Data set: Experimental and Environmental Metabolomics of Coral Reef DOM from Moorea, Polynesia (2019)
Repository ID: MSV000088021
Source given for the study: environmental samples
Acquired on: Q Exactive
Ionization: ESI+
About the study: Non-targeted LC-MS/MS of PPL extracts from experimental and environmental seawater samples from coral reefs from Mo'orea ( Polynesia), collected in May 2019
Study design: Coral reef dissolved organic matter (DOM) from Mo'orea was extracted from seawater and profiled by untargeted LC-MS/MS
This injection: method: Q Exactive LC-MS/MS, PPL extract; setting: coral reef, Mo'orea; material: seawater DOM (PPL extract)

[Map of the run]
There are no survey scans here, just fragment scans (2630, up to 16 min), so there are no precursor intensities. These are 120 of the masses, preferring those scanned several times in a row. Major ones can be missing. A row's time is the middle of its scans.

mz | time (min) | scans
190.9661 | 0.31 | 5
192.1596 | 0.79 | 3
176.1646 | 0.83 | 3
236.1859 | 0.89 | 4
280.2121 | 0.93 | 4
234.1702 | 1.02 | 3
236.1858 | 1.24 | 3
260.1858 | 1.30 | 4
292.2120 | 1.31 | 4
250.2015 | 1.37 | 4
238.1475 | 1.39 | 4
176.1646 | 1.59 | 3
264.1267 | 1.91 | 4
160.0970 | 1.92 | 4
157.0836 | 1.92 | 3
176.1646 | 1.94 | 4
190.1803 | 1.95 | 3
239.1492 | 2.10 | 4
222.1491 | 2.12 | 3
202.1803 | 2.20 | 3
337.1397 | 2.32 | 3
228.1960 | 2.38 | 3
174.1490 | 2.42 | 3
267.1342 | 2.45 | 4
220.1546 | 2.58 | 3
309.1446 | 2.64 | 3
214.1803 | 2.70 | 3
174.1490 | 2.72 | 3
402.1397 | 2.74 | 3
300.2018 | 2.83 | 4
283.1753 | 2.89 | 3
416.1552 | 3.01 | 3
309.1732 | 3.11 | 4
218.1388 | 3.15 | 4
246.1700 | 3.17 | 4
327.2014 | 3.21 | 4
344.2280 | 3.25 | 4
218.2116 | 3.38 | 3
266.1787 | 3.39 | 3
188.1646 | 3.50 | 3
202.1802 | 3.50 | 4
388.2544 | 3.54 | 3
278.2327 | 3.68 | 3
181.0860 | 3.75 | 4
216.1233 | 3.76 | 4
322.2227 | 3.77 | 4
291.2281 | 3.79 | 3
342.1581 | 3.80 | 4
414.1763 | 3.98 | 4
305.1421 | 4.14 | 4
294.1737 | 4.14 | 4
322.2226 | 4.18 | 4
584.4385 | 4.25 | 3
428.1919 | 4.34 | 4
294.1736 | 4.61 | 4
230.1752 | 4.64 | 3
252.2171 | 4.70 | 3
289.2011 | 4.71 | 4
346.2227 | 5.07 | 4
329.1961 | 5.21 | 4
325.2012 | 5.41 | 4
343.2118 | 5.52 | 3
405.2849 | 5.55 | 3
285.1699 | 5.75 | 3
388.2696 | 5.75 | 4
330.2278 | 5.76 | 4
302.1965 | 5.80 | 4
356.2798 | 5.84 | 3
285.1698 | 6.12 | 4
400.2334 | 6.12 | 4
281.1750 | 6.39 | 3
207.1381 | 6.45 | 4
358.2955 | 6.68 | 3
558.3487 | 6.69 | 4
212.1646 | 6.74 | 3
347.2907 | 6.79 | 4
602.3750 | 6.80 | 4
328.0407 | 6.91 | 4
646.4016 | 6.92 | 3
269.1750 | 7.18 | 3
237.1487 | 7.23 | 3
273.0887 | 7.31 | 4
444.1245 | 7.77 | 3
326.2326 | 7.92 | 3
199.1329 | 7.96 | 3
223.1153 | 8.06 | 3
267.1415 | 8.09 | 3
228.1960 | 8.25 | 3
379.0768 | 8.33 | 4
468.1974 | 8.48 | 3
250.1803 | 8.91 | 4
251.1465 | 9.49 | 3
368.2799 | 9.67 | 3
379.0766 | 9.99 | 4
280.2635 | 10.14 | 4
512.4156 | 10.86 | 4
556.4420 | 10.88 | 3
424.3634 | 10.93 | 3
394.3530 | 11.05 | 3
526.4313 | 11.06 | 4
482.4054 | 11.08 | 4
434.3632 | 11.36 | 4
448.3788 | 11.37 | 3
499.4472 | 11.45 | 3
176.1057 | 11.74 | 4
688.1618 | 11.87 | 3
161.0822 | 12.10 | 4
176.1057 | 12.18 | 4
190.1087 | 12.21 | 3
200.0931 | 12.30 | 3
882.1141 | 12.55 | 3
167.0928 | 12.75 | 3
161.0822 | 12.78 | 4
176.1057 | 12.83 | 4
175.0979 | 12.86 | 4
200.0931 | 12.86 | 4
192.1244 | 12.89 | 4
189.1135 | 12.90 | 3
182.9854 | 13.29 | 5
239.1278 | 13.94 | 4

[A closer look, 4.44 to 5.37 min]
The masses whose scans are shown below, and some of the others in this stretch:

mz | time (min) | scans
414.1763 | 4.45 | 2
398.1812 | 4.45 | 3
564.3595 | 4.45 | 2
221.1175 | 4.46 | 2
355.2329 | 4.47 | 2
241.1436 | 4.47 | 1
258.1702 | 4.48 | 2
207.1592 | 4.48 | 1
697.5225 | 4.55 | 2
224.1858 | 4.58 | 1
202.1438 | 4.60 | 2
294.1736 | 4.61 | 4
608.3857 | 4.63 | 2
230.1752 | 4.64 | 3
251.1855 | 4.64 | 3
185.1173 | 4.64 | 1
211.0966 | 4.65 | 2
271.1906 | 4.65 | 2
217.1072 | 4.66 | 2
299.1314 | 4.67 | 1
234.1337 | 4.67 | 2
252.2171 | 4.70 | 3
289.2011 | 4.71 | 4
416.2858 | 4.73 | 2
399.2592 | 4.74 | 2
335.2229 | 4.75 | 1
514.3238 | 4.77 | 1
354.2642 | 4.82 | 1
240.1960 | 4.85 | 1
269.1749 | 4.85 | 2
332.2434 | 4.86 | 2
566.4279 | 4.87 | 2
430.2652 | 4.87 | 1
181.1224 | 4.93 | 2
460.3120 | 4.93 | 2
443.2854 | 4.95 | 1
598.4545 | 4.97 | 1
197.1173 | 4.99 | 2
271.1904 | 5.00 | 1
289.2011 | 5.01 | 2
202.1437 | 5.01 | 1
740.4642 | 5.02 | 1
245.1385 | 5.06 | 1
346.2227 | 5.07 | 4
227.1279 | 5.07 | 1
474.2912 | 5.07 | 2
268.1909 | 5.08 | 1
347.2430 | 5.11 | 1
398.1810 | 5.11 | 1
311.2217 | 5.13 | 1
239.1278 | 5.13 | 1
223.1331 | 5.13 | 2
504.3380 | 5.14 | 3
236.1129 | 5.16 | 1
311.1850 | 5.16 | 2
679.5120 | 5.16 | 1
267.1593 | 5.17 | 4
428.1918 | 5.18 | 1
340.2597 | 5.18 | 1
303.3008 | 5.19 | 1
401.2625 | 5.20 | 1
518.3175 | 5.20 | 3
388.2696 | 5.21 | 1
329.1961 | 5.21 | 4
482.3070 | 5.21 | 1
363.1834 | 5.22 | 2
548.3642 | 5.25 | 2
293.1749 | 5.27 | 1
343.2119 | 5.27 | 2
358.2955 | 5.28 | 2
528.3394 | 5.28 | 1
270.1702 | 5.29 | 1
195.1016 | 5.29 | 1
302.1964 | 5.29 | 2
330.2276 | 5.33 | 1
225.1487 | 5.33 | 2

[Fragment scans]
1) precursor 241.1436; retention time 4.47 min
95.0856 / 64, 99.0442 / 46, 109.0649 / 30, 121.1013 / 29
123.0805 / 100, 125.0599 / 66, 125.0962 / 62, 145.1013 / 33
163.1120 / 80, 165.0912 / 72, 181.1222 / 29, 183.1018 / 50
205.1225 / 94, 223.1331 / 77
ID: The ion is C13H21O4+. Confidence 1.00.
Fragment ions: 95.0856 C7H11+; 99.0442 C5H7O2+; 109.0649 C7H9O+; 121.1013 C9H13+; 123.0805 C8H11O+; 125.0599 C7H9O2+; 125.0962 C8H13O+; 145.1013 C11H13+; 163.1120 C11H15O+; 165.0912 C10H13O2+; 181.1222 C11H17O2+; 183.1018 C10H15O3+; 205.1225 C13H17O2+; 223.1331 C13H19O3+

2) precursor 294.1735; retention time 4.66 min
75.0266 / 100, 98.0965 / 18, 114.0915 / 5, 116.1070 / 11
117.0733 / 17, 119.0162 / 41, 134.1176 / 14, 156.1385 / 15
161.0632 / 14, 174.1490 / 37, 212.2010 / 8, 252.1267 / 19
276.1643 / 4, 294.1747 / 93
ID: Tentative composition C13H28NO4S+. Confidence 0.75.
Fragment ions: 75.0266 C3H7S+; 98.0965 C6H12N+; 114.0915 C6H12NO+; 116.1070 C6H14NO+; 117.0733 C6H13S+; 119.0162 C4H7O2S+; 134.1176 C6H16NO2+; 156.1385 C9H18NO+; 161.0632 C7H13O2S+; 174.1490 C9H20NO2+; 212.2010 C13H26NO+; 252.1267 C10H22NO4S+; 294.1747 C13H28NO4S+ (precursor)

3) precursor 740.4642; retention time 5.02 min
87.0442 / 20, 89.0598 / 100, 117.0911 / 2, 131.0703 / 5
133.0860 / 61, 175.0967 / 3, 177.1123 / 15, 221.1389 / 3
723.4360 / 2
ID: Likely HO-PEG16-OH, OCCOCCOCCOCCOCCOCCOCCOCCOCCOCCOCCOCCOCCOCCOCCOCCO (C32H66O17, [M+NH4]+). Confidence 0.84. Likely class: Organooxygen compounds.
Fragment ions: 87.0442 C4H7O2+; 89.0598 C4H9O2+ (*CCOCCO); 131.0703 C6H11O3+; 133.0860 C6H13O3+ (*CCOCCOCCO); 177.1123 C8H17O4+ (*CCOCCOCCOCCO)
Ranked candidates for C32H66O17 [M+NH4]+: HO-PEG16-OH, OCCOCCOCCOCCOCCOCCOCCOCCOCCOCCOCCOCCOCCOCCOCCOCCO 0.84; not listed 0.16

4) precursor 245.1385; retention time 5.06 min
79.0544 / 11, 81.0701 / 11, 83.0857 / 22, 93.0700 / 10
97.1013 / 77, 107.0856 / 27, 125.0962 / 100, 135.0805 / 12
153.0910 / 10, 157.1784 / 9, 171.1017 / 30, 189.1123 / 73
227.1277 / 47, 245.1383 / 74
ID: Level 3: related to the [M+H]+ ion of Diethyl 2-methyl-3-oxosuccinate, CCOC(=O)C(=O)C(C)C(=O)OCC, with +C3H6 (+42.0470 Da). So [M+H]+ of C12H20O5. Treat the relationship as a lead only.
Fragment ions: 79.0544 C6H7+; 81.0701 C6H9+; 83.0857 C6H11+; 93.0700 C7H9+; 97.1013 C7H13+; 107.0856 C8H11+; 125.0962 C8H13O+; 135.0805 C9H11O+; 153.0910 C9H13O2+; 171.1017 C9H15O3+; 189.1123 C9H17O4+; 245.1383 C12H21O5+ (precursor)

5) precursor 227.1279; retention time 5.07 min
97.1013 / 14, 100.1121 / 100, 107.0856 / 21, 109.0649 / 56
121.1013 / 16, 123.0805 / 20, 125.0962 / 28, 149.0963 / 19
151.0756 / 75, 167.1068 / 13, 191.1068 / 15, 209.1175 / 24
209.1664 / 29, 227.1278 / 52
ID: Appears at about the same time as scan 4, and the two masses fit one molecule, C12H20O5, as [M+H]+ there and [M+H-H2O]+ here. So this ion is probably C12H19O4+.
Fragment ions: 97.1013 C7H13+; 107.0856 C8H11+; 109.0649 C7H9O+; 121.1013 C9H13+; 123.0805 C8H11O+; 125.0962 C8H13O+; 149.0963 C10H13O+; 151.0756 C9H11O2+; 167.1068 C10H15O2+; 191.1068 C12H15O2+; 209.1175 C12H17O3+; 227.1278 C12H19O4+ (precursor)

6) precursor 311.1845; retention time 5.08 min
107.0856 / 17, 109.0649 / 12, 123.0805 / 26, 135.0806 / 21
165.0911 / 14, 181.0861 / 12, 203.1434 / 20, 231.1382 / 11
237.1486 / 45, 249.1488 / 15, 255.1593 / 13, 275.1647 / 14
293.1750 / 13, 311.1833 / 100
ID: Losses from the precursor: H2O to 293.1750. Small ions: 165.0911 C10H13O2+, 135.0806 C9H11O+, 123.0805 C8H11O+, 109.0649 C7H9O+, 107.0856 C8H11+. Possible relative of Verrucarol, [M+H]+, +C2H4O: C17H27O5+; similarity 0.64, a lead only.

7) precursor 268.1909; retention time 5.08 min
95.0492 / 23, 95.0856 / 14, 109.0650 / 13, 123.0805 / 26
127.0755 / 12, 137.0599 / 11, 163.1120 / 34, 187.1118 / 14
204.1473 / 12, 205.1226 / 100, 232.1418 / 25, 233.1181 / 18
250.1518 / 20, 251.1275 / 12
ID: C15H26NO3+; most likely C15H22O3 as [M+NH4]+. No structure assigned. Confidence 0.84.
Fragment ions: 95.0492 C6H7O+; 95.0856 C7H11+; 109.0650 C7H9O+; 123.0805 C8H11O+; 127.0755 C7H11O2+; 137.0599 C8H9O2+; 163.1120 C11H15O+; 187.1118 C13H15O+; 205.1226 C13H17O2+

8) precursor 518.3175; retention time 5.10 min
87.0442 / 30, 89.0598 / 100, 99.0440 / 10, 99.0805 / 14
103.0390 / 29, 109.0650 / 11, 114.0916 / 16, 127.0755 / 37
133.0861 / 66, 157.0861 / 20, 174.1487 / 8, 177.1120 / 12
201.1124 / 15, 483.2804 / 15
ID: C22H48NO12+; most likely C22H44O12 as [M+NH4]+. No structure assigned. Confidence 0.87.
Fragment ions: 87.0442 C4H7O2+; 89.0598 C4H9O2+; 99.0440 C5H7O2+; 99.0805 C6H11O+; 103.0390 C4H7O3+; 109.0650 C7H9O+; 127.0755 C7H11O2+; 133.0861 C6H13O3+; 157.0861 C8H13O3+; 174.1487 C9H20NO2+; 177.1120 C8H17O4+; 201.1124 C10H17O4+; 483.2804 C22H43O11+

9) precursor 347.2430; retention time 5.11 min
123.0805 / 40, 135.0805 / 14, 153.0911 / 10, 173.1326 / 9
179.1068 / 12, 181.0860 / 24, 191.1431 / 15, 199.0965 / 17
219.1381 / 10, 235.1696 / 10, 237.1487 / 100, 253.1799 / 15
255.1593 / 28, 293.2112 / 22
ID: C18H35O6+; most likely C18H34O6 as [M+H]+. No structure assigned. Some main peaks are unassigned, so the spectrum may be mixed.

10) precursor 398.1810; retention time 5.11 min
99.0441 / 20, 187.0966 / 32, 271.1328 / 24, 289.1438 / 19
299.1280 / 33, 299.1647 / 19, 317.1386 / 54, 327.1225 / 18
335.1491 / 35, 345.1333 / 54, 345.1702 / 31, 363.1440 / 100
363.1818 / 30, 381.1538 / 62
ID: C19H28NO8+; most likely C19H24O8 as [M+NH4]+. No structure assigned. Confidence 0.97.
Fragment ions: 99.0441 C5H7O2+; 187.0966 C9H15O4+; 271.1328 C17H19O3+; 289.1438 C17H21O4+; 299.1280 C18H19O4+; 317.1386 C18H21O5+; 327.1225 C19H19O5+; 335.1491 C18H23O6+; 345.1333 C19H21O6+; 363.1440 C19H23O7+; 381.1538 C19H25O8+

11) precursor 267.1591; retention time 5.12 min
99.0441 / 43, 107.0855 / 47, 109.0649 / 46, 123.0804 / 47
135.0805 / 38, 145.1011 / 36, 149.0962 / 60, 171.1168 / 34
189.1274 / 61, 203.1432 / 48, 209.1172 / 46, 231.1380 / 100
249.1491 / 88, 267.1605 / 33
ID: The ion is C15H23O4+. Confidence 1.00.
Fragment ions: 99.0441 C5H7O2+; 107.0855 C8H11+; 109.0649 C7H9O+; 123.0804 C8H11O+; 135.0805 C9H11O+; 145.1011 C11H13+; 149.0962 C10H13O+; 171.1168 C13H15+; 189.1274 C13H17O+; 203.1432 C14H19O+; 209.1172 C12H17O3+; 231.1380 C15H19O2+; 249.1491 C15H21O3+; 267.1605 C15H23O4+ (precursor)

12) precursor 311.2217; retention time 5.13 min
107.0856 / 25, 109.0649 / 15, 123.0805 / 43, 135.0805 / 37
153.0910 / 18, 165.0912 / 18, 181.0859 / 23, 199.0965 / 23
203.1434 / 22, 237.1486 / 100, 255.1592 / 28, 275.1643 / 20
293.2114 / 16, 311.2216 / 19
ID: Appears at about the same time as scan 9, and the two masses fit one molecule, C18H34O6, as [M+H]+ there and [M+H-2H2O]+ here. So this ion is probably C18H31O4+.
Fragment ions: 107.0856 C8H11+; 109.0649 C7H9O+; 123.0805 C8H11O+; 135.0805 C9H11O+; 153.0910 C9H13O2+; 165.0912 C10H13O2+; 181.0859 C10H13O3+; 199.0965 C10H15O4+; 237.1486 C14H21O3+; 255.1592 C14H23O4+; 293.2114 C18H29O3+; 311.2216 C18H31O4+ (precursor)

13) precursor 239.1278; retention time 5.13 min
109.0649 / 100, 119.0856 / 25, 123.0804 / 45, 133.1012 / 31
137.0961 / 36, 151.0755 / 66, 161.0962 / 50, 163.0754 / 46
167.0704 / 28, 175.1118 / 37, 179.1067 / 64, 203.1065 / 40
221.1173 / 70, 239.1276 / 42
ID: C13H19O4+; most likely C13H18O4 as [M+H]+. No structure assigned. Confidence 0.81.
Fragment ions: 109.0649 C7H9O+; 119.0856 C9H11+; 123.0804 C8H11O+; 133.1012 C10H13+; 137.0961 C9H13O+; 151.0755 C9H11O2+; 161.0962 C11H13O+; 163.0754 C10H11O2+; 167.0704 C9H11O3+; 175.1118 C12H15O+; 179.1067 C11H15O2+; 203.1065 C13H15O2+; 221.1173 C13H17O3+; 239.1276 C13H19O4+ (precursor)

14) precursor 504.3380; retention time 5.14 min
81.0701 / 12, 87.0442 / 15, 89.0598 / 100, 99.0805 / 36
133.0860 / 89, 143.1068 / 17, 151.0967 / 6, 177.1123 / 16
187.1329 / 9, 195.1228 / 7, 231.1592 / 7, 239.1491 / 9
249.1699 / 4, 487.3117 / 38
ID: C22H50NO11+; most likely C22H46O11 as [M+NH4]+. No structure assigned. Confidence 1.00. Likely class: Organooxygen compounds.
Fragment ions: 81.0701 C6H9+; 87.0442 C4H7O2+; 89.0598 C4H9O2+; 99.0805 C6H11O+; 133.0860 C6H13O3+; 143.1068 C8H15O2+; 151.0967 C6H15O4+; 177.1123 C8H17O4+; 187.1329 C10H19O3+; 195.1228 C8H19O5+; 231.1592 C12H23O4+; 239.1491 C10H23O6+; 249.1699 C12H25O5+; 487.3117 C22H47O11+

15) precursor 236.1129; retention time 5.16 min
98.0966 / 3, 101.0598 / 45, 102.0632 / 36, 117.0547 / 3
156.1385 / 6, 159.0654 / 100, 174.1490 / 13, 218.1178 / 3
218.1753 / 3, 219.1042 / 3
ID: Likely triacetin, CC(=O)OCC(COC(C)=O)OC(C)=O (C9H14O6, [M+NH4]+). Confidence 0.71.
Fragment ions: 101.0598 C5H9O2+; 159.0654 C7H11O4+
Ranked candidates for C9H14O6 [M+NH4]+: triacetin, CC(=O)OCC(COC(C)=O)OC(C)=O 0.71; 1,1-diacetyloxypropan-2-yl acetate, CC(=O)OC(C)C(OC(C)=O)OC(C)=O 0.06; not listed 0.23

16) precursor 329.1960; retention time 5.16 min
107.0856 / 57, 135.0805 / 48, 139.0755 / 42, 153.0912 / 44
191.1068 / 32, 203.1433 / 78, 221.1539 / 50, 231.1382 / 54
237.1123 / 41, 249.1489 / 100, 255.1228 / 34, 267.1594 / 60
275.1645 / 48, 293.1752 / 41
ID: The ion is C17H29O6+. Confidence 0.99.
Fragment ions: 107.0856 C8H11+; 135.0805 C9H11O+; 139.0755 C8H11O2+; 153.0912 C9H13O2+; 203.1433 C14H19O+; 221.1539 C14H21O2+; 231.1382 C15H19O2+; 249.1489 C15H21O3+; 255.1228 C13H19O5+; 267.1594 C15H23O4+; 275.1645 C17H23O3+; 293.1752 C17H25O4+

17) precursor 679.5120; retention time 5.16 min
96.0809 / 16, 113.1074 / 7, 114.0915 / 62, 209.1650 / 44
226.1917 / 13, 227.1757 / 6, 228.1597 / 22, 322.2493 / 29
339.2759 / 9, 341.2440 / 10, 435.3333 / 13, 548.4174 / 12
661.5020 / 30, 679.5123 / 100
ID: Tentative composition C36H67N6O6+. A better scan would help confirm this. Confidence 0.88.
Fragment ions: 96.0809 C6H10N+; 113.1074 C6H13N2+; 114.0915 C6H12NO+; 209.1650 C12H21N2O+; 226.1917 C12H24N3O+; 227.1757 C12H23N2O2+; 228.1597 C12H22NO3+; 322.2493 C18H32N3O2+; 339.2759 C18H35N4O2+; 341.2440 C18H33N2O4+; 435.3333 C24H43N4O3+; 548.4174 C30H54N5O4+; 661.5020 C36H65N6O5+; 679.5123 C36H67N6O6+ (precursor)

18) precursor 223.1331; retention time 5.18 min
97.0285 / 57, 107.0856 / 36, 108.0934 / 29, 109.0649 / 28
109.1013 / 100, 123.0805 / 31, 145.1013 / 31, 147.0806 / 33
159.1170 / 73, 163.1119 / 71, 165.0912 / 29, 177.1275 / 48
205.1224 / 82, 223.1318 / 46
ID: C13H19O3+; most likely C13H18O3 as [M+H]+. No structure assigned. Confidence 0.81.
Fragment ions: 97.0285 C5H5O2+; 107.0856 C8H11+; 109.0649 C7H9O+; 109.1013 C8H13+; 123.0805 C8H11O+; 145.1013 C11H13+; 147.0806 C10H11O+; 159.1170 C12H15+; 163.1119 C11H15O+; 165.0912 C10H13O2+; 177.1275 C12H17O+; 205.1224 C13H17O2+; 223.1318 C13H19O3+ (precursor)

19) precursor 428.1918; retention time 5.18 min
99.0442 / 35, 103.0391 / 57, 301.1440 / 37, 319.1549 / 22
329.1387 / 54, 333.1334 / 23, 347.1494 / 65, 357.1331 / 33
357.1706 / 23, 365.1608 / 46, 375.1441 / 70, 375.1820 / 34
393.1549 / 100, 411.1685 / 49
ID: The ion is C20H30NO9+. Confidence 1.00.
Fragment ions: 99.0442 C5H7O2+; 103.0391 C4H7O3+; 301.1440 C18H21O4+; 319.1549 C18H23O5+; 329.1387 C19H21O5+; 333.1334 C18H21O6+; 347.1494 C19H23O6+; 357.1331 C20H21O6+; 365.1608 C19H25O7+; 375.1441 C20H23O7+; 393.1549 C20H25O8+

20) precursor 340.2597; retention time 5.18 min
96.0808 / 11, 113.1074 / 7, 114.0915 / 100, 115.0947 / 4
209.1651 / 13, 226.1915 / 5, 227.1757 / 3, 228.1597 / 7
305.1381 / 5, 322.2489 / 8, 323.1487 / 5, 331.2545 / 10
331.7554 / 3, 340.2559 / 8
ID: C18H34N3O3+; most likely C18H33N3O3 as [M+H]+. No structure assigned. Confidence 0.89.
Fragment ions: 96.0808 C6H10N+; 113.1074 C6H13N2+; 114.0915 C6H12NO+; 209.1651 C12H21N2O+; 226.1915 C12H24N3O+; 228.1597 C12H22NO3+; 322.2489 C18H32N3O2+; 340.2559 C18H34N3O3+ (precursor)
Ranked candidates for C18H33N3O3 [M+H]+: O=C1CCCCCNC(=O)CCCCCNC(=O)CCCCCN1 0.25; not listed 0.75

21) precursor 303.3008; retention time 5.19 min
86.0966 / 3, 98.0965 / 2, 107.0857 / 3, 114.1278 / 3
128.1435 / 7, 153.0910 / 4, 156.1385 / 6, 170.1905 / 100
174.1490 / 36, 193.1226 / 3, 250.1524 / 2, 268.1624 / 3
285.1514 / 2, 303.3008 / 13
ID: C17H39N2O2+; most likely C17H38N2O2 as [M+H]+. No structure assigned. Confidence 0.94. Likely class: Organonitrogen compounds.
Fragment ions: 128.1435 C8H18N+; 156.1385 C9H18NO+; 170.1905 C11H24N+; 174.1490 C9H20NO2+; 303.3008 C17H39N2O2+ (precursor)
Ranked candidates for C17H38N2O2 [M+H]+: CCCCN(CCCC)CC(C)N(CC(C)O)CC(C)O 0.11; CCCCN(CCCC)C(C)CN(CC(C)O)CC(C)O 0.03; CCCCN(CCCC)C(CC)N(CC(C)O)CC(C)O (in silico) 0.03; CCCCN(CCCC)CCCN(CC(C)O)CC(C)O 0.03; not listed 0.80

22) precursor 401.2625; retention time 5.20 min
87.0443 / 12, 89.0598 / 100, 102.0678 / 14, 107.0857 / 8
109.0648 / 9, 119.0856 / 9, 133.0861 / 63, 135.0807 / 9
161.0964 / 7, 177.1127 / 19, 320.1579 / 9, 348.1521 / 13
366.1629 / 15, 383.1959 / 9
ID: Small ions: 135.0807 C9H11O+, 133.0861 C6H13O3+, 119.0856 C9H11+, 109.0648 C7H9O+, 107.0857 C8H11+, 89.0598 C4H9O2+, 87.0443 C4H7O2+.

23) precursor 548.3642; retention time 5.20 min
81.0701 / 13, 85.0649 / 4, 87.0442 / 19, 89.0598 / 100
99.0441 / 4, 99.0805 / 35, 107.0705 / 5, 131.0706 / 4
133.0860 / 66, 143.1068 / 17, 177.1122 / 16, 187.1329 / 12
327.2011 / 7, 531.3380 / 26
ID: C24H54NO12+; most likely C24H50O12 as [M+NH4]+. No structure assigned. Confidence 0.99. Likely class: Organooxygen compounds.
Fragment ions: 81.0701 C6H9+; 85.0649 C5H9O+; 87.0442 C4H7O2+; 89.0598 C4H9O2+; 99.0805 C6H11O+; 107.0705 C4H11O3+; 133.0860 C6H13O3+; 143.1068 C8H15O2+; 177.1122 C8H17O4+; 187.1329 C10H19O3+; 327.2011 C14H31O8+; 531.3380 C24H51O12+

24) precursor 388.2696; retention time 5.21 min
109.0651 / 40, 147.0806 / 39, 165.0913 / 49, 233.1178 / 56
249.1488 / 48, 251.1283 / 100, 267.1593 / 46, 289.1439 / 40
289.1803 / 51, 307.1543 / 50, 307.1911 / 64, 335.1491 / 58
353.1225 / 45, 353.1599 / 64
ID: Tentative composition C20H38NO6+. A better scan would help confirm this. Confidence 0.74.
Fragment ions: 109.0651 C7H9O+; 147.0806 C10H11O+; 165.0913 C10H13O2+; 289.1803 C18H25O3+; 307.1911 C18H27O4+

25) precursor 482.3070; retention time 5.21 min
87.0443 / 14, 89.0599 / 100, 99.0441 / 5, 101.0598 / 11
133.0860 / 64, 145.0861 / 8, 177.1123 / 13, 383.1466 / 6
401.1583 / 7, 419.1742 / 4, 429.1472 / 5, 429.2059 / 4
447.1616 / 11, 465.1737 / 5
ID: Small ions: 145.0861 C7H13O3+, 133.0860 C6H13O3+, 101.0598 C5H9O2+, 99.0441 C5H7O2+, 89.0599 C4H9O2+, 87.0443 C4H7O2+. Tentative formulas, best first: C23H49NO5PS+ 0.13.

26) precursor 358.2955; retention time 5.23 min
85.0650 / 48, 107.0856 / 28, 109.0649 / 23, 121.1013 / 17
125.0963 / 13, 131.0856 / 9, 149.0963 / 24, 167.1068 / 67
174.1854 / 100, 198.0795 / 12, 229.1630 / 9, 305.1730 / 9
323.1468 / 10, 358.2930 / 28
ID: Tentative composition C20H40NO4+. The call may need more than this one scan. Confidence 0.63.
Fragment ions: 85.0650 C5H9O+; 107.0856 C8H11+; 109.0649 C7H9O+; 121.1013 C9H13+; 125.0963 C8H13O+; 131.0856 C10H11+; 149.0963 C10H13O+; 167.1068 C10H15O2+; 174.1854 C10H24NO+; 358.2930 C20H40NO4+ (precursor)

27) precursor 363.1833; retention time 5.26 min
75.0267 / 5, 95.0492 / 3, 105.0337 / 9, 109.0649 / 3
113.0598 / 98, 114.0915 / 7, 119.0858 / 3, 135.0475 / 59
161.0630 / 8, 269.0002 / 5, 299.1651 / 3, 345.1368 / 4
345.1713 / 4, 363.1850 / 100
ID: Small ions: 114.0915 C6H12NO+, 113.0598 C6H9O2+. Tentative formulas, best first: C17H31O6S+ 0.11.

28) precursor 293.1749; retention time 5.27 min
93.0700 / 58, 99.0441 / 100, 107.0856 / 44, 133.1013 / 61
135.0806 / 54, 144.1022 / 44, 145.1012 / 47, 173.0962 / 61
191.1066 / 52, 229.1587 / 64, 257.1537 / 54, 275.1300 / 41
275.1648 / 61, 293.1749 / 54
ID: The ion is C17H25O4+. Confidence 0.99.
Fragment ions: 93.0700 C7H9+; 99.0441 C5H7O2+; 107.0856 C8H11+; 133.1013 C10H13+; 135.0806 C9H11O+; 145.1012 C11H13+; 173.0962 C12H13O+; 191.1066 C12H15O2+; 229.1587 C16H21O+; 257.1537 C17H21O2+; 275.1648 C17H23O3+; 293.1749 C17H25O4+ (precursor)

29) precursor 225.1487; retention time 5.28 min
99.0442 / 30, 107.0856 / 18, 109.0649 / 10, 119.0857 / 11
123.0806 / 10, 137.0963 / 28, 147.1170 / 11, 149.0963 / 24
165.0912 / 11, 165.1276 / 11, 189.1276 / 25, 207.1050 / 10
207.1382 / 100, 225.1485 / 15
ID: C13H21O3+; most likely C13H20O3 as [M+H]+. No structure assigned. Confidence 0.90.
Fragment ions: 99.0442 C5H7O2+; 107.0856 C8H11+; 109.0649 C7H9O+; 119.0857 C9H11+; 123.0806 C8H11O+; 137.0963 C9H13O+; 147.1170 C11H15+; 149.0963 C10H13O+; 165.0912 C10H13O2+; 165.1276 C11H17O+; 189.1276 C13H17O+; 207.1382 C13H19O2+; 225.1485 C13H21O3+ (precursor)

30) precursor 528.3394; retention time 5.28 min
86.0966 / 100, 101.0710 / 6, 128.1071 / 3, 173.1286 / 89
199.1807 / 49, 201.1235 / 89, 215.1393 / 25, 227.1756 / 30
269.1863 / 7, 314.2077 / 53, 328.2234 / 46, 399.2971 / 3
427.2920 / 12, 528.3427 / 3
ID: C25H46N5O7+; most likely C25H45N5O7 as [M+H]+. No structure assigned. Confidence 0.97. Likely class: Carboxylic acids and derivatives.
Fragment ions: 86.0966 C5H12N+; 101.0710 C4H9N2O+; 173.1286 C8H17N2O2+; 199.1807 C11H23N2O+; 201.1235 C9H17N2O3+; 215.1393 C10H19N2O3+; 227.1756 C12H23N2O2+; 269.1863 C14H25N2O3+; 314.2077 C15H28N3O4+; 328.2234 C16H30N3O4+; 427.2920 C21H39N4O5+; 528.3427 C25H46N5O7+ (precursor)

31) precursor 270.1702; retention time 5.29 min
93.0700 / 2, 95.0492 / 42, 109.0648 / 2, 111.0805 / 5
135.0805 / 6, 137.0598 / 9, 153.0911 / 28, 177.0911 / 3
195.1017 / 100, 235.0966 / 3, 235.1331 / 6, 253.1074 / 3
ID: The ion is C14H24NO4+. Confidence 1.00.
Fragment ions: 95.0492 C6H7O+; 111.0805 C7H11O+; 135.0805 C9H11O+; 137.0598 C8H9O2+; 153.0911 C9H13O2+; 195.1017 C11H15O3+; 235.1331 C14H19O3+

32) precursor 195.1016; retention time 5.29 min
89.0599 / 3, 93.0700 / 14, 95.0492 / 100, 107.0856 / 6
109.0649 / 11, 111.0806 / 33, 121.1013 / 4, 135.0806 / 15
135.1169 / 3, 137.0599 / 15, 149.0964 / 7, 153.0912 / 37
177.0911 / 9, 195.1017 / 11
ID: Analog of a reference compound (C=CCc1cc(OC)c(O)cc1C); mass difference +15.9949, +O. Ion C11H15O3+, neutral C11H14O3. Probably an extra oxygen (hydroxylated or oxidized form); the site is not known. Treat the relationship as a lead only.
Fragment ions: 93.0700 C7H9+; 95.0492 C6H7O+; 107.0856 C8H11+; 109.0649 C7H9O+; 111.0806 C7H11O+; 121.1013 C9H13+; 135.0806 C9H11O+; 137.0599 C8H9O2+; 149.0964 C10H13O+; 153.0912 C9H13O2+; 177.0911 C11H13O2+; 195.1017 C11H15O3+ (precursor)

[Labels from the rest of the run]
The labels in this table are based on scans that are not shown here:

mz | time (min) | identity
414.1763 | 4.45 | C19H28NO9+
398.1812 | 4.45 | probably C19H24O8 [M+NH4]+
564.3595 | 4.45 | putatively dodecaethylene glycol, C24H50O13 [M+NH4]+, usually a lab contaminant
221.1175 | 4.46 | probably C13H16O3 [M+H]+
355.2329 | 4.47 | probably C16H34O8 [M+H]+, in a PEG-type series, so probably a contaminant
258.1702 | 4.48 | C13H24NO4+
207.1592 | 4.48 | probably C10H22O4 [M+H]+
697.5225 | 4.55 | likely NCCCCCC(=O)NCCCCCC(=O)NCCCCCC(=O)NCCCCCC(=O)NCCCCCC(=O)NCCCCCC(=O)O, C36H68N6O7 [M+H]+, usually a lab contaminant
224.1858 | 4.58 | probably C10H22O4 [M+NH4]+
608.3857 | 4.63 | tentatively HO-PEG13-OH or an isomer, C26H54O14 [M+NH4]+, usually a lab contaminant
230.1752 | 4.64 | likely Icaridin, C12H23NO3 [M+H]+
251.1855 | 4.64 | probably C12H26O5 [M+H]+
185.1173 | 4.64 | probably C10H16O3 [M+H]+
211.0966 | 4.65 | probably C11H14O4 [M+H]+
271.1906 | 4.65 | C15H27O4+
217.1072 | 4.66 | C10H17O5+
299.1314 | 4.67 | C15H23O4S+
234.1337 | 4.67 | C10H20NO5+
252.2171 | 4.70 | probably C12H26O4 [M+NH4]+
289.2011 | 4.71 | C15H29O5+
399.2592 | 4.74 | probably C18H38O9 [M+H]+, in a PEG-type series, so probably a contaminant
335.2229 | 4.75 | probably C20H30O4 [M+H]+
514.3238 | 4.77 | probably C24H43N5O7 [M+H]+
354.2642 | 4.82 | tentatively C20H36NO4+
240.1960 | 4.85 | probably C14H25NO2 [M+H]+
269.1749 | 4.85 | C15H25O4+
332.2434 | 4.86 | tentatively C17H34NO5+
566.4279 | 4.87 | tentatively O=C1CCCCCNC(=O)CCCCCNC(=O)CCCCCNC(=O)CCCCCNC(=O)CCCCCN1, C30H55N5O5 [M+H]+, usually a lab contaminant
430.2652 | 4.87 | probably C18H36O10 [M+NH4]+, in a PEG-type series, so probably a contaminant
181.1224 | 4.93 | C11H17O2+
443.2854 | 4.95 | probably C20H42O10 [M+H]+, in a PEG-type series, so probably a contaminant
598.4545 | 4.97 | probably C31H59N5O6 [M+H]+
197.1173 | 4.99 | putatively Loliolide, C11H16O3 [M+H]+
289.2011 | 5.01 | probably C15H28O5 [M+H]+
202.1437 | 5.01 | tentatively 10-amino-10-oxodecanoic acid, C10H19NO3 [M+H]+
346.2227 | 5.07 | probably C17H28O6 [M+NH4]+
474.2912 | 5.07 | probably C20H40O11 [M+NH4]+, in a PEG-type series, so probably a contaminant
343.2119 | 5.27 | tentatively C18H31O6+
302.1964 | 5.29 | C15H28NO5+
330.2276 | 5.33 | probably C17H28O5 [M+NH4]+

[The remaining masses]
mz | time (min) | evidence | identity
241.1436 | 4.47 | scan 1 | C13H21O4+
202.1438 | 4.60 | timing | probably [M+NH4]+ of the molecule that gives 185.1173 (C10H16O3)
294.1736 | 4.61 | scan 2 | tentatively C13H28NO4S+
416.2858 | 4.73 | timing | probably [M+NH4]+ of the molecule that gives 399.2592 (C18H38O9), in a PEG-type series, so probably a contaminant
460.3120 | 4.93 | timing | probably [M+NH4]+ of the molecule that gives 443.2854 (C20H42O10), in a PEG-type series, so probably a contaminant
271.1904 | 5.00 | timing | probably [M+H-H2O]+ of the molecule that gives 289.2011 (C15H28O5)
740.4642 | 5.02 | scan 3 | likely HO-PEG16-OH, C32H66O17 [M+NH4]+, usually a lab contaminant
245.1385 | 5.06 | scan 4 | probably C12H20O5 [M+H]+
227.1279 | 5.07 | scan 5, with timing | probably [M+H-H2O]+ of the molecule that gives 245.1385 (C12H20O5)
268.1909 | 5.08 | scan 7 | probably C15H22O3 [M+NH4]+
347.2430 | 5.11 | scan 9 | probably C18H34O6 [M+H]+ (the spectrum may be mixed)
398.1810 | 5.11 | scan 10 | probably C19H24O8 [M+NH4]+
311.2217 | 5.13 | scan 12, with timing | probably [M+H-2H2O]+ of the molecule that gives 347.2430 (C18H34O6)
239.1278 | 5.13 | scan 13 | probably C13H18O4 [M+H]+
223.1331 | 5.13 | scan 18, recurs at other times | probably C13H18O3 [M+H]+ (perhaps background, or a peak's tail)
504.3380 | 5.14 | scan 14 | probably C22H46O11 [M+NH4]+, in a PEG-type series, so probably a contaminant
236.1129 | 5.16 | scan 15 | likely triacetin, C9H14O6 [M+NH4]+
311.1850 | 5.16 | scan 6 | unknown
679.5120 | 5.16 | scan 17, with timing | probably [2M+H]+ of the molecule that gives 340.2597 (C18H33N3O3)
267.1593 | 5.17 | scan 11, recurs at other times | C15H23O4+ (perhaps background, or a peak's tail)
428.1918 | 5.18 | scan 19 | C20H30NO9+
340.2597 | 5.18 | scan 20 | probably C18H33N3O3 [M+H]+
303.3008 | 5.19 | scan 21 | probably C17H38N2O2 [M+H]+
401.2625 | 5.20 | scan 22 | unknown
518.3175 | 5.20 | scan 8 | probably C22H44O12 [M+NH4]+, in a PEG-type series, so probably a contaminant
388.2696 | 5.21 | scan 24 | tentatively C20H38NO6+
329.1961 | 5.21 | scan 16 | C17H29O6+
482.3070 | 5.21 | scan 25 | unknown
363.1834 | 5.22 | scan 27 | unknown
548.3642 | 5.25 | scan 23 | probably C24H50O12 [M+NH4]+, in a PEG-type series, so probably a contaminant
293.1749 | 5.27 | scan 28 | C17H25O4+
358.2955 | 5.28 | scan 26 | tentatively C20H40NO4+
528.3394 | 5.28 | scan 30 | probably C25H45N5O7 [M+H]+
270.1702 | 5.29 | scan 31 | C14H24NO4+
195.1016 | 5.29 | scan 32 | C11H15O3+
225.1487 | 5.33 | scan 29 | probably C13H20O3 [M+H]+

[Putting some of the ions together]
- At 4.64 min, 2 masses probably come from one molecule, C10H16O3: 185.1173 [M+H]+ and 202.1438 [M+NH4]+.
- At 4.74 min, 2 masses probably come from one molecule, C18H38O9, in a PEG-type series, so probably a contaminant: 399.2592 [M+H]+ and 416.2858 [M+NH4]+.
- At 4.95 min, 2 masses probably come from one molecule, C20H42O10, in a PEG-type series, so probably a contaminant: 443.2854 [M+H]+ and 460.3120 [M+NH4]+.
- At 5.01 min, 2 masses probably come from one molecule, C15H28O5: 289.2011 [M+H]+ and 271.1904 [M+H-H2O]+.
- At 5.06 min, 2 masses probably come from one molecule, C12H20O5: 245.1385 [M+H]+ and 227.1279 [M+H-H2O]+.
- At 5.11 min, 2 masses probably come from one molecule, C18H34O6: 347.2430 [M+H]+ and 311.2217 [M+H-2H2O]+.
- At 5.18 min, 2 masses probably come from one molecule, C18H33N3O3: 340.2597 [M+H]+ and 679.5120 [2M+H]+.